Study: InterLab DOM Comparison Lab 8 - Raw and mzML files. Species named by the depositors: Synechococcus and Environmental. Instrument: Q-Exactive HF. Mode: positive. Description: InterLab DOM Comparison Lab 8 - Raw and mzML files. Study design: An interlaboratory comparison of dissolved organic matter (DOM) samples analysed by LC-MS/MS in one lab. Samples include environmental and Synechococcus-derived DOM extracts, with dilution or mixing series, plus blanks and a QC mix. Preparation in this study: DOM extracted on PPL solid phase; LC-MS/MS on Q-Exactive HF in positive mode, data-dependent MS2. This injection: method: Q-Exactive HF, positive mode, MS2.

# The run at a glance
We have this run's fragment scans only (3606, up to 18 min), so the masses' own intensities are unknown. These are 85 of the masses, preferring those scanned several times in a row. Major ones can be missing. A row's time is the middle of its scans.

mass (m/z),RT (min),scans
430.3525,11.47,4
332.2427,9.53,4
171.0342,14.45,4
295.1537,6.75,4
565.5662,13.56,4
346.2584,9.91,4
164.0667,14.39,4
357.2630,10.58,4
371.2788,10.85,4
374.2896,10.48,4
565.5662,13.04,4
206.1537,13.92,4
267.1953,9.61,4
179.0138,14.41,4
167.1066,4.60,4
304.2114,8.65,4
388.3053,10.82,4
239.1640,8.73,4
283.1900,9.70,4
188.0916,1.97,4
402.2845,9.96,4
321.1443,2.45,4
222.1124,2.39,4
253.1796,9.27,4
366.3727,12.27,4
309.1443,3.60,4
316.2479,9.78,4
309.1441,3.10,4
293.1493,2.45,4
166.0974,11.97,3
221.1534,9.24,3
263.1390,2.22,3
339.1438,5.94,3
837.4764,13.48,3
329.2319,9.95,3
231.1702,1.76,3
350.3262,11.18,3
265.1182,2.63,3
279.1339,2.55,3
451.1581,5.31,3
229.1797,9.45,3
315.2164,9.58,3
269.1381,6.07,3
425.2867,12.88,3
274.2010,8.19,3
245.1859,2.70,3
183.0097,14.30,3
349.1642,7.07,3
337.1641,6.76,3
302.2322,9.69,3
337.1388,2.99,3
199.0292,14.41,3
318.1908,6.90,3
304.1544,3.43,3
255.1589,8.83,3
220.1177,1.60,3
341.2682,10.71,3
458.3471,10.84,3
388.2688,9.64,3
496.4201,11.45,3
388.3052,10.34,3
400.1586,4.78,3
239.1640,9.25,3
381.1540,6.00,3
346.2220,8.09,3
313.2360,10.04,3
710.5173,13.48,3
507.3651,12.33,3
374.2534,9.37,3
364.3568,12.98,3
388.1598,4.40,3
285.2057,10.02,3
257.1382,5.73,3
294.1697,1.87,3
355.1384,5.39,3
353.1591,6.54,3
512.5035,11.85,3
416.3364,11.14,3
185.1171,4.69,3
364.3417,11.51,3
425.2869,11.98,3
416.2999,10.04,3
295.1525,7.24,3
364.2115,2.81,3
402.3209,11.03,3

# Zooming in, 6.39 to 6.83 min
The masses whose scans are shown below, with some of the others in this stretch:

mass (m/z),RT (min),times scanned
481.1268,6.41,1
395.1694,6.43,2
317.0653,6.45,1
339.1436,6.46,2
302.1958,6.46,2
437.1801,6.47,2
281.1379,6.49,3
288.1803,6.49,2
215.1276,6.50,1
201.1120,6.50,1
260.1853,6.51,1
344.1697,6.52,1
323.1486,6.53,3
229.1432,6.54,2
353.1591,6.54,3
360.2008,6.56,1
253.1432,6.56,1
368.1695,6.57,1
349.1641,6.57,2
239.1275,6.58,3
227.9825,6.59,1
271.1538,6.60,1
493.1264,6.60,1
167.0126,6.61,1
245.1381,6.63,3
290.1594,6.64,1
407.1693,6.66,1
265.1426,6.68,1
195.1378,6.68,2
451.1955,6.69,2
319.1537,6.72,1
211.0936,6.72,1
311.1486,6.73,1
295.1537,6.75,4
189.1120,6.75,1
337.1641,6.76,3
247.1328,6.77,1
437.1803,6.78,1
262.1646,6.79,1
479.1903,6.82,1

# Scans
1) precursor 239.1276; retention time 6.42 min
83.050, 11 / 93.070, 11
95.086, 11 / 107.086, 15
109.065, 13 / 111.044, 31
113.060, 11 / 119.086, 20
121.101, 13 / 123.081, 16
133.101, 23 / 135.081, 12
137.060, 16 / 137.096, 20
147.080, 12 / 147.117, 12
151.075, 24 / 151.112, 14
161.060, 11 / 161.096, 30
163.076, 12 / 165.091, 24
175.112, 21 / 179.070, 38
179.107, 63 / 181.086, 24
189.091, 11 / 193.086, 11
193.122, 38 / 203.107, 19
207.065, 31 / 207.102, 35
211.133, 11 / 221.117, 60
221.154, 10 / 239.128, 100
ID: Composition C13H19O4+; not identified further. (p = 1.00).
Fragment ions:
  239.128 precursor
  221.117 C13H17O3+ (loss of H2O)
  211.133 C12H19O3+ (loss of CO)
  207.102 C12H15O3+ (loss of CH4O)
  203.107 C13H15O2+ (loss of 2 H2O)
  193.122 C12H17O2+ (loss of CH2O2)
  193.086 C11H13O3+ (loss of C2H6O)
  189.091 C12H13O2+
  181.086 C10H13O3+ (loss of C3H6O)
  179.107 C11H15O2+ (loss of C2H4O2)
  179.070 C10H11O3+ (loss of C3H8O)
  175.112 C12H15O+ (loss of CH2O2 + H2O)
  165.091 C10H13O2+ (loss of C3H6O2)
  163.076 C10H11O2+ (loss of C3H8O2)
  161.096 C11H13O+ (loss of C2H6O3)
  161.060 C10H9O2+
  151.112 C10H15O+ (loss of C3H4O3)
  151.075 C9H11O2+ (loss of C4H8O2)
  147.117 C11H15+ (loss of C2H4O4)
  147.080 C10H11O+ (loss of C3H8O3)
  137.096 C9H13O+ (loss of C4H6O3)
  137.060 C8H9O2+ (loss of C5H10O2)
  135.081 C9H11O+ (loss of C4H8O3)
  133.101 C10H13+ (loss of C3H6O4)
  123.081 C8H11O+ (loss of C5H8O3)
  121.101 C9H13+ (loss of C4H6O4)
  119.086 C9H11+ (loss of C4H8O4)
  113.060 C6H9O2+ (loss of C7H10O2)
  111.044 C6H7O2+ (loss of C7H12O2)
  109.065 C7H9O+ (loss of C6H10O3)
  107.086 C8H11+ (loss of C5H8O4)
  95.086 C7H11+ (loss of C6H8O4)
  93.070 C7H9+ (loss of C6H10O4)
  83.050 C5H7O+ (loss of C8H12O3)

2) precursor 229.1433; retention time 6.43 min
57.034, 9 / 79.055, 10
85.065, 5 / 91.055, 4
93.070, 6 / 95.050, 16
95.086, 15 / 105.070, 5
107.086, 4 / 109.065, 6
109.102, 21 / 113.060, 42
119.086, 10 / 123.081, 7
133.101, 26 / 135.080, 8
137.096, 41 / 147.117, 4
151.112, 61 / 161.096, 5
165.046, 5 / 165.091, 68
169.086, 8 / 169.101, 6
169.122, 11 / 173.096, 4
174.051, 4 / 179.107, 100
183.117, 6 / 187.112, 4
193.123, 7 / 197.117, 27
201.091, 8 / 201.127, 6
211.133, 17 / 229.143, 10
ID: C12H21O4+; most likely C12H20O4 as [M+H]+. No structure assigned. (p = 0.96).
Fragment ions:
  229.143 precursor
  211.133 C12H19O3+ (loss of H2O)
  197.117 C11H17O3+ (loss of CH4O)
  193.123 C12H17O2+ (loss of 2 H2O)
  179.107 C11H15O2+
  169.122 C10H17O2+ (loss of C2H4O2)
  169.086 C9H13O3+ (loss of C3H8O)
  165.091 C10H13O2+
  161.096 C11H13O+
  151.112 C10H15O+ (loss of C2H6O3)
  137.096 C9H13O+ (loss of C3H8O3)
  135.080 C9H11O+
  133.101 C10H13+
  123.081 C8H11O+ (loss of C4H10O3)
  119.086 C9H11+
  113.060 C6H9O2+ (loss of C6H12O2)
  109.102 C8H13+ (loss of C4H8O4)
  109.065 C7H9O+ (loss of C5H12O3)
  107.086 C8H11+ (loss of C4H10O4)
  105.070 C8H9+
  95.086 C7H11+ (loss of C5H10O4)
  95.050 C6H7O+ (loss of C6H14O3)
  93.070 C7H9+ (loss of C5H12O4)
  91.055 C7H7+
  85.065 C5H9O+ (loss of C7H12O3)
  79.055 C6H7+ (loss of C6H14O4)
  57.034 C3H5O+ (loss of C9H16O3)

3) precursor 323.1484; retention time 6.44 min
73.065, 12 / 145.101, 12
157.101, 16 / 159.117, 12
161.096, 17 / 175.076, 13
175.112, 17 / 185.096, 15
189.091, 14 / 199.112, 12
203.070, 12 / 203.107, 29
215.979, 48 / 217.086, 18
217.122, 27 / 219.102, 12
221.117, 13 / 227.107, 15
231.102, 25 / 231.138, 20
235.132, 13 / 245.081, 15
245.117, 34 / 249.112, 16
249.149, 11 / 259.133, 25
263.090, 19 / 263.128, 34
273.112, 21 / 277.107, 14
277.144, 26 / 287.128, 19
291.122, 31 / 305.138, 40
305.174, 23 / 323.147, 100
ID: Losses from the precursor: H2O to 305.138, CH4O to 291.122, CH2O2 to 277.144, C2H4O2 to 263.128. Fragments with one fitting formula: 159.117 C12H15+, 157.101 C12H13+, 145.101 C11H13+, 73.065 C4H9O+.

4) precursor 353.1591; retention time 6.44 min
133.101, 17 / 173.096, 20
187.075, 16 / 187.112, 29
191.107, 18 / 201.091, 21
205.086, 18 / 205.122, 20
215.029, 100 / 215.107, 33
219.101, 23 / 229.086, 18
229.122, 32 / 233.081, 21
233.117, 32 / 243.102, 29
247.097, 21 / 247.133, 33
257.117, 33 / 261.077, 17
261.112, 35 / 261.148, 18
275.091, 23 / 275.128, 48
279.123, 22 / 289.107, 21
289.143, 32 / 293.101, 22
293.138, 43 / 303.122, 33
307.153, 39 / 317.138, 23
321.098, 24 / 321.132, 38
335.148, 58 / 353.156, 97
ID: Losses from the precursor: 2 H2O to 317.138, CH2O2 to 307.153, CH2O2 + H2O to 289.143, C6H12O6 to 173.096. Fragments with one fitting formula: 173.096 C12H13O+, 133.101 C10H13+.

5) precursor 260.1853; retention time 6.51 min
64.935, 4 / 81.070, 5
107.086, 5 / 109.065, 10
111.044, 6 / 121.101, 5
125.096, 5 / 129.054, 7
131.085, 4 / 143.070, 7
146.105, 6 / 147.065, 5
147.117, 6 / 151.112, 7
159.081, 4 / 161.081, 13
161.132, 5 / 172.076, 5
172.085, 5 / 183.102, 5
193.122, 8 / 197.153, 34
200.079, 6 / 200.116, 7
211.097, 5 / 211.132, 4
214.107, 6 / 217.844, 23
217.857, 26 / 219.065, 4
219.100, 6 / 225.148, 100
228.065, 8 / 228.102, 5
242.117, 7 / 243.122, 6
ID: Best ion formula, uncertain: C13H26NO4+. (p = 0.88).
Fragment ions:
  225.148 C13H21O3+ (loss of H2O + NH3)
  211.132 C12H19O3+
  197.153 C12H21O2+ (loss of CH5NO2)
  193.122 C12H17O2+
  183.102 C10H15O3+
  161.132 C12H17+
  161.081 C7H13O4+ (loss of C6H13N)
  151.112 C10H15O+
  147.117 C11H15+
  147.065 C6H11O4+ (loss of C7H15N)
  143.070 C7H11O3+ (loss of C6H15NO)
  131.085 C10H11+
  129.054 C6H9O3+ (loss of C7H17NO)
  125.096 C8H13O+ (loss of C5H13NO3)
  121.101 C9H13+
  111.044 C6H7O2+
  109.065 C7H9O+
  107.086 C8H11+
  81.070 C6H9+ (loss of C7H17NO4)

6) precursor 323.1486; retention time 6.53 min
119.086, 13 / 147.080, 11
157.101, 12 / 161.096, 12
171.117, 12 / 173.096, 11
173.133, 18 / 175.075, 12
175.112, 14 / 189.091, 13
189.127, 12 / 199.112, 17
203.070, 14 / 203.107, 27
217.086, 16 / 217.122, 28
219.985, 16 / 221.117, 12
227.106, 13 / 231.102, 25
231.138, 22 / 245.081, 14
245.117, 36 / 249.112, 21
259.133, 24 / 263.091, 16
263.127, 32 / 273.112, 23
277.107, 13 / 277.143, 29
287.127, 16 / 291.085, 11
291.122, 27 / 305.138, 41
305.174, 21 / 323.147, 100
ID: Losses from the precursor: H2O to 305.138, 2 H2O to 287.127, CH2O2 to 277.143, CH2O2 + H2O to 259.133. Fragments with one fitting formula: 173.133 C13H17+, 173.096 C12H13O+, 171.117 C13H15+, 161.096 C11H13O+, 157.101 C12H13+, 147.080 C10H11O+, 119.086 C9H11+.

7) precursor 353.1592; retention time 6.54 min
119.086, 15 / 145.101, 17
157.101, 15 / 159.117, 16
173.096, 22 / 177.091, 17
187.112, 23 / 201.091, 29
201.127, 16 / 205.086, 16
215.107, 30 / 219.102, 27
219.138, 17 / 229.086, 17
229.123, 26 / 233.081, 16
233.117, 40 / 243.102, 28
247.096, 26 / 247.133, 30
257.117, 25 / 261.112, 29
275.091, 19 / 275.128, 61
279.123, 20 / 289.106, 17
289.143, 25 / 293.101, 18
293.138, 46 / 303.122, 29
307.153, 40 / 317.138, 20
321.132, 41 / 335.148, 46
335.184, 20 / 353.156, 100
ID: Losses from the precursor: 2 H2O to 317.138, C2H4O2 to 293.138, CH2O2 + H2O to 289.143, C6H12O6 to 173.096. Fragments with one fitting formula: 159.117 C12H15+, 157.101 C12H13+, 145.101 C11H13+, 119.086 C9H11+.

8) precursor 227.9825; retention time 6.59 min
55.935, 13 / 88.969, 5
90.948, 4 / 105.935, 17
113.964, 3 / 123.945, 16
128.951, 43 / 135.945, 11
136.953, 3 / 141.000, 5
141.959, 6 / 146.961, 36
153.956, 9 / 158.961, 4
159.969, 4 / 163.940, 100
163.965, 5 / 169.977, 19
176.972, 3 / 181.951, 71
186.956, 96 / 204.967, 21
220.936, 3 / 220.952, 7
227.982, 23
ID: Likely inorganic or metal-containing ion. (p = 0.80)

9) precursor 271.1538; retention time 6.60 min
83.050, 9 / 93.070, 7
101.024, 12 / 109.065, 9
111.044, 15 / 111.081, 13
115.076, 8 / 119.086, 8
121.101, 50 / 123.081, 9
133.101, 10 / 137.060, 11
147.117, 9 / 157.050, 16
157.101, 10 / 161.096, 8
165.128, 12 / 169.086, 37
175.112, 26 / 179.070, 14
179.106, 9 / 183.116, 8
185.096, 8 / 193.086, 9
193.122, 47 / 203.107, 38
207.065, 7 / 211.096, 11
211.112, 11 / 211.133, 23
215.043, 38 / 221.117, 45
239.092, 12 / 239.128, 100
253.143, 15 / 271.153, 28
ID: C14H23O5+; most likely C14H22O5 as [M+H]+. No structure assigned. (p = 0.94).
Fragment ions:
  271.153 precursor
  253.143 C14H21O4+ (loss of H2O)
  239.128 C13H19O4+ (loss of CH4O)
  221.117 C13H17O3+
  211.133 C12H19O3+ (loss of C2H4O2)
  211.096 C11H15O4+ (loss of C3H8O)
  203.107 C13H15O2+
  193.122 C12H17O2+ (loss of C2H6O3)
  193.086 C11H13O3+
  185.096 C13H13O+
  179.106 C11H15O2+ (loss of C3H8O3)
  175.112 C12H15O+
  169.086 C9H13O3+ (loss of C5H10O2)
  165.128 C11H17O+ (loss of C3H6O4)
  161.096 C11H13O+
  157.101 C12H13+
  157.050 C7H9O4+ (loss of C7H14O)
  147.117 C11H15+ (loss of C3H8O5)
  137.060 C8H9O2+ (loss of C6H14O3)
  133.101 C10H13+ (loss of C4H10O5)
  123.081 C8H11O+ (loss of C6H12O4)
  121.101 C9H13+ (loss of C5H10O5)
  119.086 C9H11+ (loss of C5H12O5)
  115.076 C6H11O2+ (loss of C8H12O3)
  111.081 C7H11O+ (loss of C7H12O4)
  111.044 C6H7O2+ (loss of C8H16O3)
  109.065 C7H9O+ (loss of C7H14O4)
  101.024 C4H5O3+ (loss of C10H18O2)
  93.070 C7H9+ (loss of C7H14O5)
  83.050 C5H7O+ (loss of C9H16O4)

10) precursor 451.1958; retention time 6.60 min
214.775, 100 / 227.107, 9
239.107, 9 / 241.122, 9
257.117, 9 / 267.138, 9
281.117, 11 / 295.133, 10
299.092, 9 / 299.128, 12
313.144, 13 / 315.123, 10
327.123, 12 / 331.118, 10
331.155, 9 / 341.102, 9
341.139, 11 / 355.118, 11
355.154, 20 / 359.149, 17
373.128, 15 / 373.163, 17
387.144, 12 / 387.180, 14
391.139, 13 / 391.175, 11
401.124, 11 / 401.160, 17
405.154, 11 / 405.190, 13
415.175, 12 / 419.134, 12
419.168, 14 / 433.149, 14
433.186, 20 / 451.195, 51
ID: Composition C23H31O9+; not identified further.

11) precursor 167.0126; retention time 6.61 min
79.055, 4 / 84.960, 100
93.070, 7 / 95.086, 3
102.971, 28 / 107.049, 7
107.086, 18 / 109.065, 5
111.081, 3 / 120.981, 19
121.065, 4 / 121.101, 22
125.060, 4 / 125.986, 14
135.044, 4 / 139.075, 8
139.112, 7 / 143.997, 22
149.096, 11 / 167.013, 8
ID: Likely inorganic or metal-containing ion. A better scan would help confirm this. (p = 0.78)

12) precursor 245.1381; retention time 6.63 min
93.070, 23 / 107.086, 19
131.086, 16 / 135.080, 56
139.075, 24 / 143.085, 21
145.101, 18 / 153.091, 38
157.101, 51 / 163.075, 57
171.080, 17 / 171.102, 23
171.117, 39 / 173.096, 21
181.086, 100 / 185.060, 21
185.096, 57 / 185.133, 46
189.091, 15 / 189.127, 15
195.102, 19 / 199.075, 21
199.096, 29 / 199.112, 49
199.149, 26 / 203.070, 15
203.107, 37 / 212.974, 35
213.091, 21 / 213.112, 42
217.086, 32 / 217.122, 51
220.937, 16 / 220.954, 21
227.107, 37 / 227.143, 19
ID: Composition C12H21O5+; not identified further. A better scan would help confirm this.

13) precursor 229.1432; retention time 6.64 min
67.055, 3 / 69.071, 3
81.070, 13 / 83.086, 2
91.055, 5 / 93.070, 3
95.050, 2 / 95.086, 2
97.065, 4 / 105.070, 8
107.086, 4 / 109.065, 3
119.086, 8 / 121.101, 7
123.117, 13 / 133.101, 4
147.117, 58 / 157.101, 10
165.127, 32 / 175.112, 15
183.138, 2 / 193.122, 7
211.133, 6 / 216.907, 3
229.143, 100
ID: [M+H]+ of C12H20O4. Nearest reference: FA 12:2;O2; the fit is partial. Only the carbons, unsaturation and extra oxygens of the chain are known.
Fragment ions:
  229.143 precursor
  193.122 C12H17O2+ (loss of 2 H2O)
  183.138 C11H19O2+ (loss of CH2O2)
  175.112 C12H15O+ (loss of 3 H2O)
  165.127 C11H17O+ (loss of CH2O2 + H2O)
  157.101 C12H13+
  147.117 C11H15+
  133.101 C10H13+
  123.117 C9H15+ (loss of C3H6O4)
  121.101 C9H13+ (loss of C3H8O4)
  119.086 C9H11+
  109.065 C7H9O+ (loss of C5H12O3)
  107.086 C8H11+ (loss of C4H10O4)
  105.070 C8H9+
  97.065 C6H9O+ (loss of C6H12O3)
  95.086 C7H11+ (loss of C5H10O4)
  95.050 C6H7O+ (loss of C6H14O3)
  93.070 C7H9+ (loss of C5H12O4)
  91.055 C7H7+
  83.086 C6H11+ (loss of C6H10O4)
  81.070 C6H9+ (loss of C6H12O4)
  69.071 C5H9+ (loss of C7H12O4)
  67.055 C5H7+ (loss of C7H14O4)

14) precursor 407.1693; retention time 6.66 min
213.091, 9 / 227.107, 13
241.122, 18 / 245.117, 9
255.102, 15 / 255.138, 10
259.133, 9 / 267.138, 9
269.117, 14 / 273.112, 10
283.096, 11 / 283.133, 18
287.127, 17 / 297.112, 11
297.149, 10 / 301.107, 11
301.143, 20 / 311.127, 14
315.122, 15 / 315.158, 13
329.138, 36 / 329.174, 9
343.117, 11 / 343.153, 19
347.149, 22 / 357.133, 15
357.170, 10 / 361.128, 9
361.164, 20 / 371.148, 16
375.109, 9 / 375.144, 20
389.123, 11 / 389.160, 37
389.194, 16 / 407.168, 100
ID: Losses from the precursor: H2O to 389.160, CH4O to 375.144, CH2O2 to 361.164, C2H4O2 to 347.149.

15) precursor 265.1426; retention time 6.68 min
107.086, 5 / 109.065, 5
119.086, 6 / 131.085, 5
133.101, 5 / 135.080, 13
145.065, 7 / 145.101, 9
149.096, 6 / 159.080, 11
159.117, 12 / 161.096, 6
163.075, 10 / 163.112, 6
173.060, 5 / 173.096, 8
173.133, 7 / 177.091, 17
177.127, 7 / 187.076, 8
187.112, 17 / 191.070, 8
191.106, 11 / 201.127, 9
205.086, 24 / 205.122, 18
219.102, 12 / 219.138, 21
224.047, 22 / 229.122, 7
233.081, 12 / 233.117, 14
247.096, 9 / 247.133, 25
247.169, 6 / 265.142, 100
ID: Losses from the precursor: H2O to 247.133, CH4O to 233.117, CH2O2 to 219.138, C2H4O2 to 205.122. Fragments with one fitting formula: 173.133 C13H17+, 173.096 C12H13O+, 163.112 C11H15O+, 161.096 C11H13O+, 159.117 C12H15+, 159.080 C11H11O+, 145.101 C11H13+, 145.065 C10H9O+, 135.080 C9H11O+, 133.101 C10H13+, 131.085 C10H11+, 119.086 C9H11+, 109.065 C7H9O+, 107.086 C8H11+.

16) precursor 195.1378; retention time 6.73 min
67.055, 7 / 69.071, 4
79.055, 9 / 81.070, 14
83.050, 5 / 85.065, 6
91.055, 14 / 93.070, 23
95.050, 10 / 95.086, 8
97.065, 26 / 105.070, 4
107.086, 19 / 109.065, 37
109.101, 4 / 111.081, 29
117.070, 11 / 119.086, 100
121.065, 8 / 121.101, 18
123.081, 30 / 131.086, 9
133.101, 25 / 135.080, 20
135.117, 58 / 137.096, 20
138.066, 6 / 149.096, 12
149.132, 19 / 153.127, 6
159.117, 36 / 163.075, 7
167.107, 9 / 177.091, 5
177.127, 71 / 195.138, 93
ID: Composition C12H19O2+; not identified further. (p = 1.00).
Fragment ions:
  195.138 precursor
  177.127 C12H17O+ (loss of H2O)
  167.107 C10H15O2+ (loss of C2H4)
  159.117 C12H15+ (loss of 2 H2O)
  153.127 C10H17O+ (loss of C2H2O)
  149.132 C11H17+ (loss of CH2O2)
  149.096 C10H13O+ (loss of C2H6O)
  137.096 C9H13O+ (loss of C3H6O)
  135.117 C10H15+ (loss of C2H4O2)
  135.080 C9H11O+ (loss of C3H8O)
  133.101 C10H13+ (loss of C2H6O2)
  131.086 C10H11+
  123.081 C8H11O+ (loss of C4H8O)
  121.101 C9H13+ (loss of C3H6O2)
  121.065 C8H9O+ (loss of C4H10O)
  119.086 C9H11+ (loss of C3H8O2)
  117.070 C9H9+
  111.081 C7H11O+ (loss of C5H8O)
  109.101 C8H13+ (loss of C4H6O2)
  109.065 C7H9O+ (loss of C5H10O)
  107.086 C8H11+ (loss of C4H8O2)
  105.070 C8H9+ (loss of C4H10O2)
  97.065 C6H9O+ (loss of C6H10O)
  95.086 C7H11+ (loss of C5H8O2)
  95.050 C6H7O+ (loss of C6H12O)
  93.070 C7H9+ (loss of C5H10O2)
  91.055 C7H7+ (loss of C5H12O2)
  85.065 C5H9O+ (loss of C7H10O)
  83.050 C5H7O+ (loss of C7H12O)
  81.070 C6H9+ (loss of C6H10O2)
  79.055 C6H7+ (loss of C6H12O2)
  69.071 C5H9+ (loss of C7H10O2)
  67.055 C5H7+ (loss of C7H12O2)

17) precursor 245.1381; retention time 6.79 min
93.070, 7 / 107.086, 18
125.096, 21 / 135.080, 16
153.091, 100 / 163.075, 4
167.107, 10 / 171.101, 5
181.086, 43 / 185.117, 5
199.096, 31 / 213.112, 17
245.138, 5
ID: Tentatively dimethyl 4-oxodecanedioate, COC(=O)CCCCCC(=O)CCC(=O)OC or a related isomer (C12H20O5, [M+H]+). (p = 0.52).
Chance of each structure for C12H20O5 [M+H]+:
  dimethyl 4-oxodecanedioate, COC(=O)CCCCCC(=O)CCC(=O)OC: 0.38
  dimethyl 5-oxodecanedioate, COC(=O)CCCCC(=O)CCCC(=O)OC: 0.04
  dimethyl 2-(3-oxobutyl)hexanedioate, COC(=O)CCCC(CCC(C)=O)C(=O)OC: 0.03
  other: 0.55
Fragment ions:
  245.138 precursor
  213.112 C11H17O4+ (loss of CH4O)
  199.096 C10H15O4+ (loss of C2H6O)
  185.117 C10H17O3+ (loss of C2H4O2)
  181.086 C10H13O3+
  171.101 C9H15O3+ (loss of C3H6O2)
  167.107 C10H15O2+ (loss of C2H6O3)
  163.075 C10H11O2+
  153.091 C9H13O2+ (loss of C3H8O3)
  135.080 C9H11O+
  125.096 C8H13O+ (loss of C4H8O4)
  107.086 C8H11+ (loss of C4H10O5)
  93.070 C7H9+ (loss of C5H12O5)

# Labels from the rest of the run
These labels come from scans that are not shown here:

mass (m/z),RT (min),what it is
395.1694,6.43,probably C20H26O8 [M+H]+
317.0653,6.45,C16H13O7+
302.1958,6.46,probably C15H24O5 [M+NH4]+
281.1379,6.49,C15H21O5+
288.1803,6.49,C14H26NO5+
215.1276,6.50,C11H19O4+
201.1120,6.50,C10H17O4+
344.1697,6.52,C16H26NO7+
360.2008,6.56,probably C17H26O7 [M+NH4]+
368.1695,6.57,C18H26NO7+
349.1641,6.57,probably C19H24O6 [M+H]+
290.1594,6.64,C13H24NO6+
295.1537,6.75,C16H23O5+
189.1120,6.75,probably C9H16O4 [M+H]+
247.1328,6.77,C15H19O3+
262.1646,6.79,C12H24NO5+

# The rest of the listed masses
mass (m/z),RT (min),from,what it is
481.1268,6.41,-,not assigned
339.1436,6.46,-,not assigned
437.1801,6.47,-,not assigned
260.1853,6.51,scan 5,tentatively C13H26NO4+
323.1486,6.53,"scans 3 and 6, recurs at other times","not assigned (perhaps background, or a peak's tail)"
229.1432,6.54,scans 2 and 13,"tentatively FA 12:2;O2 or an isomer, C12H20O4 [M+H]+"
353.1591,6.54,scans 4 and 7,not assigned
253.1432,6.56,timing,probably [M+H-H2O]+ of the molecule that gives 271.1538 (C14H22O5)
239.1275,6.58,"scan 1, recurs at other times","C13H19O4+ (perhaps background, or a peak's tail)"
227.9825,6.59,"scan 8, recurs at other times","probably an inorganic or metal-containing ion (perhaps background, or a peak's tail)"
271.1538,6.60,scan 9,probably C14H22O5 [M+H]+
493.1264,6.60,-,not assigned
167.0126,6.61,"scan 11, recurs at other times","probably an inorganic or metal-containing ion (perhaps background, or a peak's tail)"
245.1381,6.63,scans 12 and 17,"tentatively dimethyl 4-oxodecanedioate or an isomer, C12H20O5 [M+H]+"
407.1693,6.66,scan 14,not assigned
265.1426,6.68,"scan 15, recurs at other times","not assigned (perhaps background, or a peak's tail)"
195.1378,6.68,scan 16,C12H19O2+
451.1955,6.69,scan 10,probably C23H31O9+
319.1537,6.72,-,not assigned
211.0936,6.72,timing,probably [M+Na]+ of the molecule that gives 189.1120 (C9H16O4)
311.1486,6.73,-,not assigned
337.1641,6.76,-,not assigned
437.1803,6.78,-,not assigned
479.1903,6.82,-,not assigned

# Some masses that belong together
- At 6.60 min, 2 masses probably come from one molecule, C14H22O5: 271.1538 [M+H]+ and 253.1432 [M+H-H2O]+.
- At 6.75 min, 2 masses probably come from one molecule, C9H16O4: 189.1120 [M+H]+ and 211.0936 [M+Na]+.